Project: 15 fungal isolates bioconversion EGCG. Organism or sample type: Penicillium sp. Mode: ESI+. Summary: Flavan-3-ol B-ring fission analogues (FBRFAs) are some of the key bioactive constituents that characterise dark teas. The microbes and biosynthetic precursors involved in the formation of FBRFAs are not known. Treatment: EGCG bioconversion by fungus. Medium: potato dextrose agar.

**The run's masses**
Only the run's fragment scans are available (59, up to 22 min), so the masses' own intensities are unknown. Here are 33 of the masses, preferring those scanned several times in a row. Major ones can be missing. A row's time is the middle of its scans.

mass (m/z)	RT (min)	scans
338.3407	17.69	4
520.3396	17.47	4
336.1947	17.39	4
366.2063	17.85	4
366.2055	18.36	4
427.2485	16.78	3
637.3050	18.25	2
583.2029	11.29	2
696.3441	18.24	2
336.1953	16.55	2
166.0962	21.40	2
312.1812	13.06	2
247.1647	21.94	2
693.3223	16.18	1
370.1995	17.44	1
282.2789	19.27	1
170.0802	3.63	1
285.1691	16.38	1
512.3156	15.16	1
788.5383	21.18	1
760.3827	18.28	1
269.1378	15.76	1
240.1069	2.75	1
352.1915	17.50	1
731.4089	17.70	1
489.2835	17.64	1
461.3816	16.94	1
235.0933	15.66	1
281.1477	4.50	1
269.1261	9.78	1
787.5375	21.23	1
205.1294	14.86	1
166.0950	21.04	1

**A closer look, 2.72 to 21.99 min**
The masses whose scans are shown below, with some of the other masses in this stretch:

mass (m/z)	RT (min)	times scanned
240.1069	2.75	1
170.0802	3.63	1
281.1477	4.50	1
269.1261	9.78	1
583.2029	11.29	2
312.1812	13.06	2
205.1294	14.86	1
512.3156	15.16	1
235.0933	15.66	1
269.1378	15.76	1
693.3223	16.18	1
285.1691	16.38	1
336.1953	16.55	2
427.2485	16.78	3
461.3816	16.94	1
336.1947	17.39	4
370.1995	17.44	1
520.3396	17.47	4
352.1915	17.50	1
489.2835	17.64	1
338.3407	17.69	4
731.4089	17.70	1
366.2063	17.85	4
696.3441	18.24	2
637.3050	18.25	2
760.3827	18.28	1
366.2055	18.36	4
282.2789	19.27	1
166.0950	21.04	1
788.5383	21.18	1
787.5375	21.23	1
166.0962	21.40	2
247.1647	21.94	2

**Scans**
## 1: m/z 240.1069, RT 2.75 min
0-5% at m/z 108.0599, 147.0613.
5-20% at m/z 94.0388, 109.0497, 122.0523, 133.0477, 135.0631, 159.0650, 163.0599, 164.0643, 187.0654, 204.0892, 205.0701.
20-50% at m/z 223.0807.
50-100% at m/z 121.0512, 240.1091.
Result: Likely formula C9H13N5O3 ([M+H]+, ion C9H14N5O3+). (p = 0.95).
Annotated peaks: 94.0388 = C4H4N3+ | 109.0497 = C4H5N4+ | 121.0512 = C5H5N4+ | 204.0892 = C9H10N5O+ loss of 2 H2O | 223.0807 = C9H11N4O3+ loss of NH3 | 240.1091 = C9H14N5O3+ (precursor)

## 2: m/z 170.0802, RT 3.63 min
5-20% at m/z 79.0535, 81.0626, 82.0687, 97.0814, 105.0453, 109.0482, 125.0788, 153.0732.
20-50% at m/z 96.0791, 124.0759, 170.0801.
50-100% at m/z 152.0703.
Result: Losses from the precursor: H2O to 152.0703, CH2O2 to 124.0759, C2H2O3 to 96.0791. No formula scored well. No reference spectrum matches.

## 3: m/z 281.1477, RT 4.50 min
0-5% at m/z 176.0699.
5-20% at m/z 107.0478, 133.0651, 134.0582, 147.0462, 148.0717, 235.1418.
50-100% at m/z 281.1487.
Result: Tentative composition C14H21N2O4+. (p = 0.90). Likely class: Carboxylic acids and derivatives.
Annotated peaks: 107.0478 = C7H7O+ | 133.0651 = C9H9O+ | 176.0699 = C10H10NO2+ | 281.1487 = C14H21N2O4+ (precursor)
Chance of each structure for C14H20N2O4 [M+H]+: CCC(C)C(N=Cc1c(CO)cnc(C)c1O)C(=O)O: 0.17 | Val-Tyr, CC(C)C(N)C(=O)NC(Cc1ccc(O)cc1)C(=O)O: 0.03 | something else: 0.80

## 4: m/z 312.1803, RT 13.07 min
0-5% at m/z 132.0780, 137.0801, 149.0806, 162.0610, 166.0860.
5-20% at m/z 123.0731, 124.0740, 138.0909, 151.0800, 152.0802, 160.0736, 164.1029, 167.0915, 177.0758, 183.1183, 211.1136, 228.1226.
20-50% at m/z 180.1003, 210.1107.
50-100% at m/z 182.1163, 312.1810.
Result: Likely formula C16H25NO5 ([M+H]+, ion C16H26NO5+). (p = 0.75).
Annotated peaks: 137.0801 = C5H13O4+ | 138.0909 = C8H12NO+ | 149.0806 = C6H13O4+ | 166.0860 = C9H12NO2+ | 167.0915 = C6H15O5+ | 177.0758 = C7H13O5+ | 182.1163 = C10H16NO2+ | 210.1107 = C11H16NO3+ | 228.1226 = C11H18NO4+ loss of C5H8O | 312.1810 = C16H26NO5+ (precursor)
Chance of each structure for C16H25NO5 [M+H]+: Wasabidienone E, CCC(C)C(=O)OC1(C)C(=O)C(C)=C(OC)C=C1NCCO: 0.45 | Phomaligin A, CCC(C)C(=O)C1=C(NCCO)C(C)(O)C(=O)C(C)=C1OC: 0.15 | something else: 0.40

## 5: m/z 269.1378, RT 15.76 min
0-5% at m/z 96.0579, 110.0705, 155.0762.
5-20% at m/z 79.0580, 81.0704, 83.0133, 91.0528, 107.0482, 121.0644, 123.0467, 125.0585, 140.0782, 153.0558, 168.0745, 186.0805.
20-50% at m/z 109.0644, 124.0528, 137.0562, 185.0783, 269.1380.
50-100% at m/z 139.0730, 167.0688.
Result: Likely formula C14H20O5 ([M+H]+, ion C14H21O5+).

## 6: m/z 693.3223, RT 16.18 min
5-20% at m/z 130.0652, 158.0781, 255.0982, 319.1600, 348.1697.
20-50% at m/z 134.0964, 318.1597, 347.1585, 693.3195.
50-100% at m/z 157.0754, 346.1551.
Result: Composition C42H41N6O4+; not identified further. (p = 0.95).
Annotated peaks: 130.0652 = C9H8N+ | 134.0964 = C9H12N+ | 157.0754 = C10H9N2+ | 255.0982 = C12H11N6O+ | 693.3195 = C42H41N6O4+ (precursor)

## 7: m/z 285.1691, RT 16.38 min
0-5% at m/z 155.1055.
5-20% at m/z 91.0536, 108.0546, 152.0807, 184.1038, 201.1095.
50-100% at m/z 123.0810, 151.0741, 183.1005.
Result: Likely formula C15H24O5 ([M+H]+, ion C15H25O5+). (p = 0.80).
Annotated peaks: 91.0536 = C7H7+ | 123.0810 = C8H11O+ | 151.0741 = C9H11O2+ | 155.1055 = C9H15O2+ | 183.1005 = C10H15O3+

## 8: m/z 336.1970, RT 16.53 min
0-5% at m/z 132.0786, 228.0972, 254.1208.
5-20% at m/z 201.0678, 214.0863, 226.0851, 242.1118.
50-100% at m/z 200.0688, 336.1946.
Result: Tentatively CC=CC1Oc2c(-c3ccccc3)c[nH]c(=O)c2C2C(C)CCCC12 or a related isomer (C22H25NO2, [M+H]+). (p = 0.52).
Annotated peaks: 200.0688 = C12H10NO2+ | 214.0863 = C13H12NO2+ | 226.0851 = C14H12NO2+ | 336.1946 = C22H26NO2+ (precursor)
Chance of each structure for C22H25NO2 [M+H]+: CC=CC1Oc2c(-c3ccccc3)c[nH]c(=O)c2C2C(C)CCCC12: 0.34 | CC1CCCC2C=CC(C)C3(C(=O)NC=C(c4ccccc4)C3=O)C12: 0.03 | something else: 0.63

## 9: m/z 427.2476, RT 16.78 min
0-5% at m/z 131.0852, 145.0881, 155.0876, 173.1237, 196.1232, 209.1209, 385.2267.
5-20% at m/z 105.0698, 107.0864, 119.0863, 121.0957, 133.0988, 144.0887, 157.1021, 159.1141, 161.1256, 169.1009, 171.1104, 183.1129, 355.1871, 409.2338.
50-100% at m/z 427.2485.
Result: By mass alone: 157.1021 C12H13+, 121.0957 C4H13N2O2+, 119.0863 C9H11+, 107.0864 C8H11+. No formula scored well. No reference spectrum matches.

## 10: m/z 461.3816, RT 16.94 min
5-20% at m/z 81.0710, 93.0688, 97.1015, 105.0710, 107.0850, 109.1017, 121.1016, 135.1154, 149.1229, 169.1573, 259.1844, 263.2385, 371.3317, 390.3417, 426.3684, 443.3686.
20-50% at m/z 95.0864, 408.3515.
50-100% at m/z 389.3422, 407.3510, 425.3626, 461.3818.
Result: Losses from the precursor: H2O to 443.3686, 2 H2O to 425.3626, 3 H2O to 407.3510. Ranked ion formulas (unconfirmed): C26H53O6+, score 0.80. If right, neutral C26H52O6, [M+H]+. Under C26H53O6+: fragment formulas: 425.3626 C26H49O4+, 407.3510 C26H47O3+, 389.3422 C26H45O2+, 371.3317 C26H43O+, 169.1573 C11H21O+, 135.1154 C10H15+, 121.1016 C9H13+, 109.1017 C8H13+, 107.0850 C8H11+, 105.0710 C8H9+, 97.1015 C7H13+, 95.0864 C7H11+, 93.0688 C7H9+, 81.0710 C6H9+. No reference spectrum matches.

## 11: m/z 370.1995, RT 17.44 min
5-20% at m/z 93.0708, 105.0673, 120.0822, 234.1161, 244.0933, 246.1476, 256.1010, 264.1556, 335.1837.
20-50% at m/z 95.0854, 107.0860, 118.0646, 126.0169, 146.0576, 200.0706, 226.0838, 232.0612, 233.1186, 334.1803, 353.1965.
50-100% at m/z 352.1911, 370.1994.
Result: Tentative composition C22H28NO4+. The call may need more than this one scan. (p = 0.55).
Annotated peaks: 93.0708 = C7H9+ | 95.0854 = C7H11+ | 107.0860 = C8H11+ | 118.0646 = C8H8N+ | 120.0822 = C8H10N+ | 200.0706 = C12H10NO2+ | 232.0612 = C12H10NO4+ | 233.1186 = C14H17O3+ | 246.1476 = C15H20NO2+ | 334.1803 = C22H24NO2+ loss of 2 H2O | 352.1911 = C22H26NO3+ loss of H2O | 370.1994 = C22H28NO4+ (precursor)

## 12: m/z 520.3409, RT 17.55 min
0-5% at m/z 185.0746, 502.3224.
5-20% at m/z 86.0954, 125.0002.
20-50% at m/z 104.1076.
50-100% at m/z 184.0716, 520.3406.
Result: [M+H]+ of LPC 18:2, C26H50NO7P (rule-based lipid annotation).
Annotated peaks: 86.0954 = C5H12N+ | 104.1076 = C5H14NO+ | 125.0002 = C2H6O4P+ | 184.0716 = C5H15NO4P+ | 520.3406 = C26H51NO7P+ (precursor)

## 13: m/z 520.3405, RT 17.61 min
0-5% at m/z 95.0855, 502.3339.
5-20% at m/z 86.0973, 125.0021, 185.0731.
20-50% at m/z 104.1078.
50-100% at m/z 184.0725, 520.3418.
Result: Lipid: LPC 18:2 (C26H50NO7P, [M+H]+).
Annotated peaks: 86.0973 = C5H12N+ | 95.0855 = C7H11+ | 104.1078 = C5H14NO+ | 184.0725 = C5H15NO4P+ | 502.3339 = C26H49NO6P+ loss of H2O | 520.3418 = C26H51NO7P+ (precursor)

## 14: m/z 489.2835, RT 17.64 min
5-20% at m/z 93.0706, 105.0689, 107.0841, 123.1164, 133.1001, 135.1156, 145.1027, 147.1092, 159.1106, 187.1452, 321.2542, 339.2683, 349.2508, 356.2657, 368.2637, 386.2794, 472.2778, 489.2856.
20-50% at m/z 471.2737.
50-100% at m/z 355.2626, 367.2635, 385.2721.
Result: Composition C28H41O7+; not identified further. (p = 0.93).
Annotated peaks: 93.0706 = C7H9+ | 105.0689 = C8H9+ | 107.0841 = C8H11+ | 123.1164 = C9H15+ | 133.1001 = C10H13+ | 135.1156 = C10H15+ | 145.1027 = C11H13+ | 339.2683 = C24H35O+ | 349.2508 = C25H33O+ | 355.2626 = C24H35O2+ | 367.2635 = C25H35O2+ | 385.2721 = C25H37O3+ | 471.2737 = C28H39O6+ loss of H2O | 489.2856 = C28H41O7+ (precursor)

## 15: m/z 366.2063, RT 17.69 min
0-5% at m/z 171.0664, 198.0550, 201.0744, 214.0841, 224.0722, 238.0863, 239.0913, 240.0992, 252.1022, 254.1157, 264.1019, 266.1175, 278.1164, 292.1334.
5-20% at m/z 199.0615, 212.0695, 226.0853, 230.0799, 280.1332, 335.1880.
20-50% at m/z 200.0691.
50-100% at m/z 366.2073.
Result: Ranked ion formulas (unconfirmed): C15H32N3O5S+, score 0.09. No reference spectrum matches.

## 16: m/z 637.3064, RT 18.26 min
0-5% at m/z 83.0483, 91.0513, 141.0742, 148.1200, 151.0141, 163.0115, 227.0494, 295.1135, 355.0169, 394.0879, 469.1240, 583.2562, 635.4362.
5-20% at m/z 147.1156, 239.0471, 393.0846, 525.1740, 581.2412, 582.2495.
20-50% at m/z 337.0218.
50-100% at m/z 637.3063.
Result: Tentative composition C33H51O8P2+. (p = 0.70).
Annotated peaks: 83.0483 = C5H7O+ | 147.1156 = C11H15+ | 151.0141 = C4H8O4P+ | 295.1135 = C22H15O+ | 355.0169 = C14H13O7P2+ | 393.0846 = C15H23O8P2+ | 581.2412 = C29H43O8P2+ loss of C4H8 | 583.2562 = C29H45O8P2+ loss of C4H6 | 637.3063 = C33H51O8P2+ (precursor)

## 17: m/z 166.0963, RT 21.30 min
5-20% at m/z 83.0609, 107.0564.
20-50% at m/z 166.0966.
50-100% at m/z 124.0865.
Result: Likely formula C8H11N3O ([M+H]+, ion C8H12N3O+). A better scan would help confirm this. (p = 0.84).
Annotated peaks: 83.0609 = C4H7N2+ loss of C4H5NO | 124.0865 = C6H10N3+ loss of C2H2O | 166.0966 = C8H12N3O+ (precursor)

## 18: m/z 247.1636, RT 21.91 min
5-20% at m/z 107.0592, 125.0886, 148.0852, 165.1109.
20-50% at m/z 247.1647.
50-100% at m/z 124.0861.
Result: Tentative composition C12H19N6+. (p = 0.74).
Annotated peaks: 107.0592 = C6H7N2+ | 124.0861 = C6H10N3+ | 247.1647 = C12H19N6+ (precursor)

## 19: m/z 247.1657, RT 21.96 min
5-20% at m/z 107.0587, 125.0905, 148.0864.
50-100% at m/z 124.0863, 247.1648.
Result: Tentative composition C12H19N6+. (p = 0.74).
Annotated peaks: 124.0863 = C6H10N3+ | 148.0864 = C8H10N3+ loss of C4H9N3 | 247.1648 = C12H19N6+ (precursor)

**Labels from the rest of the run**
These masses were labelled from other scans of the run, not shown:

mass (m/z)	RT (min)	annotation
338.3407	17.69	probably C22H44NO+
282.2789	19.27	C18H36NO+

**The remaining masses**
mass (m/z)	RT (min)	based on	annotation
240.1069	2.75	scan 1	probably C9H13N5O3 [M+H]+
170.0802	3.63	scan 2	no label
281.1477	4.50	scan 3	tentatively C14H21N2O4+
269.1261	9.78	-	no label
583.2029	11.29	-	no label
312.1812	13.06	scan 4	probably C16H25NO5 [M+H]+
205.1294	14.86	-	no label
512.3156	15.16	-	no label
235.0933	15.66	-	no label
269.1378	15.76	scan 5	probably C14H20O5 [M+H]+
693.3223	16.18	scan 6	C42H41N6O4+
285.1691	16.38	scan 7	probably C15H24O5 [M+H]+
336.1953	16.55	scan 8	tentatively CC=CC1Oc2c(-c3ccccc3)c[nH]c(=O)c2C2C(C)CCCC12 or an isomer, C22H25NO2 [M+H]+
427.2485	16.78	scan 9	no label
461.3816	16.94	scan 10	no label
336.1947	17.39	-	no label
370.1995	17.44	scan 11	tentatively C22H28NO4+
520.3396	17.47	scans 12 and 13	LPC 18:2, C26H50NO7P [M+H]+
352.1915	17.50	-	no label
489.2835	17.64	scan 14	C28H41O7+
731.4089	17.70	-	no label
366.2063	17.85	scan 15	no label
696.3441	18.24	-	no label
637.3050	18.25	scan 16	tentatively C33H51O8P2+
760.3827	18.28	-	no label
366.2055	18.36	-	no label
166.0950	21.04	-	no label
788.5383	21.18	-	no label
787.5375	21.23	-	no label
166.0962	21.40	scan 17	probably C8H11N3O [M+H]+
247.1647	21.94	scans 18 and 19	tentatively C12H19N6+